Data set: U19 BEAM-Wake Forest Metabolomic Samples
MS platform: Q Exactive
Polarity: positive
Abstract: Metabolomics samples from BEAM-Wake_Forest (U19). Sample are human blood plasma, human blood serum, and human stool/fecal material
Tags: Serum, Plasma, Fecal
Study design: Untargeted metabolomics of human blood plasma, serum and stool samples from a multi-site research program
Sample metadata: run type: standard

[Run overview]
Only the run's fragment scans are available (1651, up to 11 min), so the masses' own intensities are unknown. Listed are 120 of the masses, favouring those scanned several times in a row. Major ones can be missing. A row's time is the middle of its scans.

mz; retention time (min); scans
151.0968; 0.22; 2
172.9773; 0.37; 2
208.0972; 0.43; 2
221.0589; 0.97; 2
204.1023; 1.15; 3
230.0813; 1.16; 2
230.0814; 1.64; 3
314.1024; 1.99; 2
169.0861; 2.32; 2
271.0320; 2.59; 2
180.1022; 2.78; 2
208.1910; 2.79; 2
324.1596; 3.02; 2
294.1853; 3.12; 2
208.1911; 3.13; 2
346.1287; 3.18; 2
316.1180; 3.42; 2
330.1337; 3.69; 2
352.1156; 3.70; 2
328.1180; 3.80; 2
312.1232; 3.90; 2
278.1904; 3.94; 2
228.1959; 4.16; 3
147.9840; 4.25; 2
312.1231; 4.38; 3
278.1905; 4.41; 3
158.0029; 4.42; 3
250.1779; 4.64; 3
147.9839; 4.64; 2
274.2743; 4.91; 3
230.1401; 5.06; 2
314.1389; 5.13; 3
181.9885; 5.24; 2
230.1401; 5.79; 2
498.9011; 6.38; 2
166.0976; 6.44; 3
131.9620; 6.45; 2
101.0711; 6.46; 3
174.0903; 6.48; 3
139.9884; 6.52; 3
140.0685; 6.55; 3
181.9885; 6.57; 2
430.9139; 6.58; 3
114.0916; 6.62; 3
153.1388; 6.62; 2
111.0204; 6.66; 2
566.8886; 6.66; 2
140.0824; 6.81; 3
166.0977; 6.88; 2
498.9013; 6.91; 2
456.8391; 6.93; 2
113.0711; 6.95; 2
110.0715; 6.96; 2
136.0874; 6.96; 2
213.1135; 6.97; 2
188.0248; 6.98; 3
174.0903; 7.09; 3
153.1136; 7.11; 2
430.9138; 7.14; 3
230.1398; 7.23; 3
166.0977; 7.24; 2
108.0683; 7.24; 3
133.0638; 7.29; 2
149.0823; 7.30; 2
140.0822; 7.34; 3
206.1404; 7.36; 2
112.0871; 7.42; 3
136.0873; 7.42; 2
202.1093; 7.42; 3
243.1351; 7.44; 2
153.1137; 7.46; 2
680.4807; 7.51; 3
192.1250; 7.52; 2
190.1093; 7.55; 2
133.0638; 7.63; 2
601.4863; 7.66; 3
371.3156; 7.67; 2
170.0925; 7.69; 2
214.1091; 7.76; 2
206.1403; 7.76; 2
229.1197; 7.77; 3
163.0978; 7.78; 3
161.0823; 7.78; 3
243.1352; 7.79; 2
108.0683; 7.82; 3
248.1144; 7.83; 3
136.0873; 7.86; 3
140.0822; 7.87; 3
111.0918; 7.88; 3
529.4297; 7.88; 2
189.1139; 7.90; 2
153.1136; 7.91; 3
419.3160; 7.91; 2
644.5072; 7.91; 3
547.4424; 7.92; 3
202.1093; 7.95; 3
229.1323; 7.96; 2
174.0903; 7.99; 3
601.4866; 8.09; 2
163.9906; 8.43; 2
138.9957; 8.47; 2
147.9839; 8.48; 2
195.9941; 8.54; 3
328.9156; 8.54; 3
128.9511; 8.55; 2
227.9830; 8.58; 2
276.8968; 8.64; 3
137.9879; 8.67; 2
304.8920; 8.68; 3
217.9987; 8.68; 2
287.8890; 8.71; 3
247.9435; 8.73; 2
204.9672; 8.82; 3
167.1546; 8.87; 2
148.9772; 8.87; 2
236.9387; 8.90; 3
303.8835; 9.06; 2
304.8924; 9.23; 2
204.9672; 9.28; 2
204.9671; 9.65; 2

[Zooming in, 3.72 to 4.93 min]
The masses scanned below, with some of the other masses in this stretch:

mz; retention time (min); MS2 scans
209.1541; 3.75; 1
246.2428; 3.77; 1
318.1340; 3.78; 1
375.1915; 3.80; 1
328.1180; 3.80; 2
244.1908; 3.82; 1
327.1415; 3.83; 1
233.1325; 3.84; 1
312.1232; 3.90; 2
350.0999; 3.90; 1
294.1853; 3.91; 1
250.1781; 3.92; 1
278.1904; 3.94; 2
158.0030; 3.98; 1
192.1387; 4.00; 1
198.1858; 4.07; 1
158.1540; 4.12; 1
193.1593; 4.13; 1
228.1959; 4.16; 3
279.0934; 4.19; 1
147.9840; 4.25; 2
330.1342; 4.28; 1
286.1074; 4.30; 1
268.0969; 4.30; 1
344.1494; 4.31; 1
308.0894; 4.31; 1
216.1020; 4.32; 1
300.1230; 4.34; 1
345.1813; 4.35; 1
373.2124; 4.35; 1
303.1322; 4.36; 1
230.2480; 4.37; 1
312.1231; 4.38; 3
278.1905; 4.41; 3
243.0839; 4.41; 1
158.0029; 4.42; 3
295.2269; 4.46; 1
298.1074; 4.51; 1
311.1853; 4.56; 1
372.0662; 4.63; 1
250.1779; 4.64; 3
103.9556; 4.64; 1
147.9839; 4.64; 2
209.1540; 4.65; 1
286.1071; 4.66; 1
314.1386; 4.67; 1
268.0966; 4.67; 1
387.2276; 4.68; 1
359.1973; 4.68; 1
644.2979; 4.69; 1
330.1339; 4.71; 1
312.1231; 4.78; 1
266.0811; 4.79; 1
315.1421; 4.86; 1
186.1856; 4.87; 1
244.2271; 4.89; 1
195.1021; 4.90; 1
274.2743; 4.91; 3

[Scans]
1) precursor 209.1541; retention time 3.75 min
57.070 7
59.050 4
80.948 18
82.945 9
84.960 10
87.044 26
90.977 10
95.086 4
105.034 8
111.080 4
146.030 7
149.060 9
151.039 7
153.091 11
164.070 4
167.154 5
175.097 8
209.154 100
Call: Tentative composition C13H21O2+. A better scan would help confirm this.

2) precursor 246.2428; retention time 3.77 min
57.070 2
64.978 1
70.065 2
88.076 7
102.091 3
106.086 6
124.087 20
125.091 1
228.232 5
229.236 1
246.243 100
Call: The ion is C14H32NO2+. Confidence 1.00. Likely class: Fatty Acyls.
Assigned peaks:
246.243 C14H32NO2+ (precursor)
228.232 C14H30NO+ (H2O lost)
57.070 C4H9+

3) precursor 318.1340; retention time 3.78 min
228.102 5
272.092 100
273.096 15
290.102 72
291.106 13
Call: C17H20NO5+; most likely C17H19NO5 as [M+H]+. No structure assigned. Confidence 0.87.
Assigned peaks:
290.102 C15H16NO5+ (C2H4 lost)
272.092 C15H14NO4+ (C2H6O lost)
228.102 C14H14NO2+ (C3H6O3 lost)

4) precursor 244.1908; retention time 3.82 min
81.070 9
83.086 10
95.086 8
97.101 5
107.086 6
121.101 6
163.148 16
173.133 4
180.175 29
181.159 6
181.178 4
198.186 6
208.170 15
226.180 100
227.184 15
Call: C13H26NO3+; most likely C13H25NO3 as [M+H]+. No structure assigned. Confidence 0.98. Likely class: Fatty Acyls.
Assigned peaks:
226.180 C13H24NO2+ (H2O lost)
208.170 C13H22NO+ (2 H2O lost)
198.186 C12H24NO+ (CH2O2 lost)
181.159 C12H21O+ (CH5NO2 lost)
180.175 C12H22N+ (CH2O2 + H2O lost)
173.133 C13H17+
163.148 C12H19+
121.101 C9H13+
107.086 C8H11+
97.101 C7H13+
95.086 C7H11+
83.086 C6H11+
81.070 C6H9+
Chance of each structure for C13H25NO3 [M+H]+:
13-amino-13-oxotridecanoic acid, NC(=O)CCCCCCCCCCCC(=O)O (in silico) 21%
none of these 79%

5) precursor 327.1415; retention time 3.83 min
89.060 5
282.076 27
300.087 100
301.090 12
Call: Tentative composition C14H24NaO7+. This spectrum alone may not be enough to confirm it. Much of the strong signal is not assigned to this ion.

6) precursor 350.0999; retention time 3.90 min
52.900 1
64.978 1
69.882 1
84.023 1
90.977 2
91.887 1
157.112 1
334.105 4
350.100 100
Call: Tentative composition C18H17NNaO5+.

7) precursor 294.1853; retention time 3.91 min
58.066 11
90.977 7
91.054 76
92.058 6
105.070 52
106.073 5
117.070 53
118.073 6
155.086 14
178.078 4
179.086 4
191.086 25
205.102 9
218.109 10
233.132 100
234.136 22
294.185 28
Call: Likely Amitriptylinoxide, C[N+](C)([O-])CCC=C1c2ccccc2CCc2ccccc21 (C20H23NO, [M+H]+). Confidence 0.83.
Assigned peaks:
294.185 C20H24NO+ (precursor)
233.132 C18H17+ (piece *CCC=C1c2ccccc2CCc2ccccc21)
218.109 C17H14+•
205.102 C16H13+ (piece *C=C1c2ccccc2CCc2ccccc21)
191.086 C15H11+
179.086 C14H11+
155.086 C12H11+
117.070 C9H9+
105.070 C8H9+
91.054 C7H7+ benzyl/tropylium
58.066 C3H8N+ dimethyliminium
Chance of each structure for C20H23NO [M+H]+:
Amitriptylinoxide, C[N+](C)([O-])CCC=C1c2ccccc2CCc2ccccc21 83%
none of these 17%

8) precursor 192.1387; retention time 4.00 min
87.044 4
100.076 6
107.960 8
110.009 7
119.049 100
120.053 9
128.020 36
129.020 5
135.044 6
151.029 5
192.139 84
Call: The ion is C12H18NO+. Confidence 1.00. Likely class: Benzene and substituted derivatives.
Assigned peaks:
192.139 C12H18NO+ (precursor)
119.049 C8H7O+ (C4H11N lost)
100.076 C5H10NO+ (C7H8 lost)

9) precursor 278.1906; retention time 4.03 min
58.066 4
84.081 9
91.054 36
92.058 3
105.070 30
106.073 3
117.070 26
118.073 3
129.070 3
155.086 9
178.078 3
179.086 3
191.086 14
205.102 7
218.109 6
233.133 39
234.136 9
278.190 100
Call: The ion is C20H24N+. Confidence 1.00.
Assigned peaks:
278.190 C20H24N+ (precursor)
233.133 C18H17+ (C2H7N lost)
218.109 C17H14+•
205.102 C16H13+ (C4H11N lost)
191.086 C15H11+ (C5H13N lost)
179.086 C14H11+ (C6H13N lost)
155.086 C12H11+
129.070 C10H9+
117.070 C9H9+
105.070 C8H9+
91.054 C7H7+
84.081 C5H10N+
58.066 C3H8N+

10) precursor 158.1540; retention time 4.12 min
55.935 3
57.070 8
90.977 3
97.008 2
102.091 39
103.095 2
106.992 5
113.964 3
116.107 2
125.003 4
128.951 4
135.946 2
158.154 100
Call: The ion is C9H20NO+. Confidence 1.00.
Assigned peaks:
158.154 C9H20NO+ (precursor)
116.107 C6H14NO+ (C3H6 lost)
102.091 C5H12NO+ (C4H8 lost)
57.070 C4H9+

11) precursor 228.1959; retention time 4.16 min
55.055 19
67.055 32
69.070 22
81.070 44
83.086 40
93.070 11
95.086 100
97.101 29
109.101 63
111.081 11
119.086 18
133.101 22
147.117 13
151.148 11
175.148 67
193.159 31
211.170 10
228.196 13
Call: The ion is C13H26NO2+. Confidence 1.00. Likely class: Fatty Acyls.
Assigned peaks:
228.196 C13H26NO2+ (precursor)
211.170 C13H23O2+ (NH3 lost)
193.159 C13H21O+ (H2O + NH3 lost)
175.148 C13H19+ (2 H2O + NH3 lost)
151.148 C11H19+ (C2H7NO2 lost)
147.117 C11H15+
133.101 C10H13+
119.086 C9H11+
111.081 C7H11O+
109.101 C8H13+
97.101 C7H13+
95.086 C7H11+
93.070 C7H9+
83.086 C6H11+
81.070 C6H9+
69.070 C5H9+
67.055 C5H7+
55.055 C4H7+

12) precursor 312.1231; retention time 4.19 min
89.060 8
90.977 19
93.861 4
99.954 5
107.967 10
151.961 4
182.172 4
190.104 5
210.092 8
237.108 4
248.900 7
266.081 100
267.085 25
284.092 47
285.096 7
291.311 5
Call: Tentative composition C18H18NO4+. This ion alone may not settle the call. Confidence 0.78.
Assigned peaks:
284.092 C16H14NO4+ (C2H4 lost)
266.081 C16H12NO3+ (C2H6O lost)
210.092 C14H12NO+

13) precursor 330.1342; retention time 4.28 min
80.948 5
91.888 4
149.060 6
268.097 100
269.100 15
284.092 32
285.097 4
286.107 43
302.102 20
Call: Tentative composition C18H20NO5+. Confidence 0.60.
Assigned peaks:
302.102 C16H16NO5+ (C2H4 lost)
286.107 C16H16NO4+ (C2H4O lost)
284.092 C16H14NO4+ (C2H6O lost)
268.097 C16H14NO3+ (C2H6O2 lost)
149.060 C9H9O2+

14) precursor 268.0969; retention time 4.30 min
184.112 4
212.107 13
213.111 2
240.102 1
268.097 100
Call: The ion is C16H14NO3+. Confidence 0.99. Likely class: Coumarins and derivatives.
Assigned peaks:
268.097 C16H14NO3+ (precursor)
240.102 C15H14NO2+ (CO lost)
212.107 C14H14NO+ (C2O2 lost)
184.112 C13H14N+ (C3O3 lost)

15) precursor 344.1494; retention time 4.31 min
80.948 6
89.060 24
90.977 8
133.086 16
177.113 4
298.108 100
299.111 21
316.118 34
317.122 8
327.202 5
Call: C19H22NO5+; most likely C19H21NO5 as [M+H]+. No structure assigned. Confidence 0.92.
Assigned peaks:
316.118 C17H18NO5+ (C2H4 lost)
298.108 C17H16NO4+ (C2H6O lost)

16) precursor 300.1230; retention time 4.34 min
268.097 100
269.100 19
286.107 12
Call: C17H18NO4+; most likely C17H17NO4 as [M+H]+. No structure assigned. Confidence 0.99.
Assigned peaks:
286.107 C16H16NO4+ (CH2 lost)
268.097 C16H14NO3+ (CH4O lost)
Chance of each structure for C17H17NO4 [M+H]+:
COC(=O)c1cc2cc3c4c(c2oc1=O)CCCN4CCC3 (in silico) 20%
none of these 80%

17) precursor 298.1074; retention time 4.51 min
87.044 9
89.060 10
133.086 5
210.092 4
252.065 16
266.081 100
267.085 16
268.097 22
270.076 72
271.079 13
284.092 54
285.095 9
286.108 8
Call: C17H16NO4+; most likely C17H15NO4 as [M+H]+. No structure assigned. Confidence 0.83.
Assigned peaks:
284.092 C16H14NO4+ (CH2 lost)
270.076 C15H12NO4+ (C2H4 lost)
268.097 C16H14NO3+ (CH2O lost)
266.081 C16H12NO3+ (CH4O lost)
252.065 C15H10NO3+ (C2H6O lost)
210.092 C14H12NO+ (C3H4O3 lost)
87.044 C4H7O2+

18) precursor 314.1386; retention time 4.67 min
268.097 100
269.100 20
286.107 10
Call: Best structure, with high confidence: Coumarin 314, CCOC(=O)c1cc2cc3c4c(c2oc1=O)CCCN4CCC3 (C18H19NO4, [M+H]+). Confidence 0.91. Likely class: Coumarins and derivatives.
Assigned peaks:
286.107 C16H16NO4+ (C2H4 lost)
268.097 C16H14NO3+ (C2H6O lost)
Chance of each structure for C18H19NO4 [M+H]+:
Coumarin 314, CCOC(=O)c1cc2cc3c4c(c2oc1=O)CCCN4CCC3 91%
none of these 9%

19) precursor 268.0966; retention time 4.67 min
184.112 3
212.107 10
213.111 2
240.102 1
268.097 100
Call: The ion is C16H14NO3+. Confidence 0.99.
Assigned peaks:
268.097 C16H14NO3+ (precursor)
240.102 C15H14NO2+ (CO lost)
212.107 C14H14NO+ (C2O2 lost)
184.112 C13H14N+ (C3O3 lost)

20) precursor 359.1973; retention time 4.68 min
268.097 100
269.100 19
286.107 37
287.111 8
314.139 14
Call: Tentative composition C20H27N2O4+. Much of the strong signal is not assigned to this ion.

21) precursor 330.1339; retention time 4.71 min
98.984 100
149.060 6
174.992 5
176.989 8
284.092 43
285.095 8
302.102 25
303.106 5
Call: The ion is C18H20NO5+. This ion alone may not settle the call. Much of the strong signal is not assigned to this ion.

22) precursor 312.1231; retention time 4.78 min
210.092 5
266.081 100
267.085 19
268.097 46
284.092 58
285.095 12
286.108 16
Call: The ion is C18H18NO4+. Confidence 1.00.
Assigned peaks:
286.108 C16H16NO4+ (C2H2 lost)
284.092 C16H14NO4+ (C2H4 lost)
268.097 C16H14NO3+ (C2H4O lost)
266.081 C16H12NO3+ (C2H6O lost)
210.092 C14H12NO+

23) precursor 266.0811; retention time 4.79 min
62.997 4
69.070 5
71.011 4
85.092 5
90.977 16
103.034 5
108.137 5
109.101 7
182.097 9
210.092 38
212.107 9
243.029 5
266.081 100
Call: Tentative composition C16H12NO3+.

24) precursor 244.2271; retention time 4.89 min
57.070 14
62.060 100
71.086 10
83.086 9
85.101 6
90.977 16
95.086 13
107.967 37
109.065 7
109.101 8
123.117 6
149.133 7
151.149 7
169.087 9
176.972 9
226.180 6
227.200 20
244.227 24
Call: Lipid: NAE 12:0 (C14H29NO2, [M+H]+). The spectrum gives chain length, not branching or attachment site.
Assigned peaks:
244.227 C14H30NO2+ (precursor)
227.200 C14H27O2+ (NH3 lost)
151.149 C11H19+
149.133 C11H17+
123.117 C9H15+
109.101 C8H13+
109.065 C7H9O+
95.086 C7H11+
85.101 C6H13+
83.086 C6H11+
71.086 C5H11+
62.060 C2H8NO+
57.070 C4H9+

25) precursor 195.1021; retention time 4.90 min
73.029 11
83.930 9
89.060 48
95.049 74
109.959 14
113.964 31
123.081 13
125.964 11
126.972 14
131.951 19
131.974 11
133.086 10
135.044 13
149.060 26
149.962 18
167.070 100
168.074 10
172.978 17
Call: C11H15O3+; most likely C11H14O3 as [M+H]+. No structure assigned. Confidence 0.97.
Assigned peaks:
167.070 C9H11O3+ (C2H4 lost)
149.060 C9H9O2+ (C2H6O lost)
135.044 C8H7O2+ (C3H8O lost)
123.081 C8H11O+ (C3H4O2 lost)
95.049 C6H7O+
73.029 C3H5O2+
Chance of each structure for C11H14O3 [M+H]+:
Ethyl 4-ethoxybenzoate, CCOC(=O)c1ccc(OCC)cc1 46%
none of these 54%

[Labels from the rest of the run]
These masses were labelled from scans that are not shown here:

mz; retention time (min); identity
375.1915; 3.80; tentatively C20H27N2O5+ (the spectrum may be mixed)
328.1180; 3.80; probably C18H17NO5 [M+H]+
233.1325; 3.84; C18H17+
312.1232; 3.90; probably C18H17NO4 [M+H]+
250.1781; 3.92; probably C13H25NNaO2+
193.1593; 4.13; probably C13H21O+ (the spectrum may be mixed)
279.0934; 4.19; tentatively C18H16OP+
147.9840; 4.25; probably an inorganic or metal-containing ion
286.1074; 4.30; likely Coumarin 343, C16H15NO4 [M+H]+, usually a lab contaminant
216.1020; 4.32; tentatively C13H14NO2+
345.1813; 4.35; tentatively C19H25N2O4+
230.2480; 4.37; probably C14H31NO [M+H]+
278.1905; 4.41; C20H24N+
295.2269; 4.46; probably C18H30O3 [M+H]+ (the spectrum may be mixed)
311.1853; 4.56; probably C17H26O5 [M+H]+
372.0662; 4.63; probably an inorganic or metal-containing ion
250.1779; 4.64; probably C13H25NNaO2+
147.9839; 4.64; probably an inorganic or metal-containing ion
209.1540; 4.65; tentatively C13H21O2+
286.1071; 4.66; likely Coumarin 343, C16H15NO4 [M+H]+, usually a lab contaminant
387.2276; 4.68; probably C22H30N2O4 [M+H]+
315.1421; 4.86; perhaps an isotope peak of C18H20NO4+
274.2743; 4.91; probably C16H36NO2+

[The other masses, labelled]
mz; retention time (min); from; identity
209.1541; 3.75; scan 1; tentatively C13H21O2+
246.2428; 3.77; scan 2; C14H32NO2+
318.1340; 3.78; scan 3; probably C17H19NO5 [M+H]+
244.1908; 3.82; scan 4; probably C13H25NO3 [M+H]+
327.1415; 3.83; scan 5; tentatively C14H24NaO7+ (the spectrum may be mixed)
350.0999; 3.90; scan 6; tentatively C18H17NNaO5+
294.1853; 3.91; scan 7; likely Amitriptylinoxide, C20H23NO [M+H]+
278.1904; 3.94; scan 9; C20H24N+
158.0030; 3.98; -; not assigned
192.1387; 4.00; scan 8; C12H18NO+
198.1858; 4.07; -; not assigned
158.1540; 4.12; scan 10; C9H20NO+
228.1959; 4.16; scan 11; C13H26NO2+
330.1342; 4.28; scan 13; tentatively C18H20NO5+
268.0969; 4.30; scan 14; C16H14NO3+
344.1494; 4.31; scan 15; probably C19H21NO5 [M+H]+
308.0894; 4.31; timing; probably [M+Na]+ of the molecule that gives 286.1074 (likely Coumarin 343), usually a lab contaminant
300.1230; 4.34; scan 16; probably C17H17NO4 [M+H]+
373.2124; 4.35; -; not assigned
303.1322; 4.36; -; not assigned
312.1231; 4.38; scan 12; tentatively C18H18NO4+
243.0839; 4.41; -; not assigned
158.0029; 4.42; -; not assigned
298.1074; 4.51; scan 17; probably C17H15NO4 [M+H]+
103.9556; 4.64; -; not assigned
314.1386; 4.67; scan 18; Coumarin 314, C18H19NO4 [M+H]+, usually a lab contaminant
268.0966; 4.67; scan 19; C16H14NO3+
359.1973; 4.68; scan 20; tentatively C20H27N2O4+ (the spectrum may be mixed)
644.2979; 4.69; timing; probably [2M+NH4]+ of the molecule that gives 314.1386 (Coumarin 314), usually a lab contaminant
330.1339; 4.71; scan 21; probably C18H20NO5+ (the spectrum may be mixed)
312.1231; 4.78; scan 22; C18H18NO4+
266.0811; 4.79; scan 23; tentatively C16H12NO3+
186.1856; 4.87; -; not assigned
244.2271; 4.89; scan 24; NAE 12:0, C14H29NO2 [M+H]+
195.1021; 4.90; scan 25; probably C11H14O3 [M+H]+

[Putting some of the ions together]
- At 4.30 min, 2 masses probably come from one molecule, likely Coumarin 343 (C16H15NO4), usually a lab contaminant: 286.1074 [M+H]+ and 308.0894 [M+Na]+.
- At 4.67 min, 2 masses probably come from one molecule, Coumarin 314 (C18H19NO4), usually a lab contaminant: 314.1386 [M+H]+ and 644.2979 [2M+NH4]+.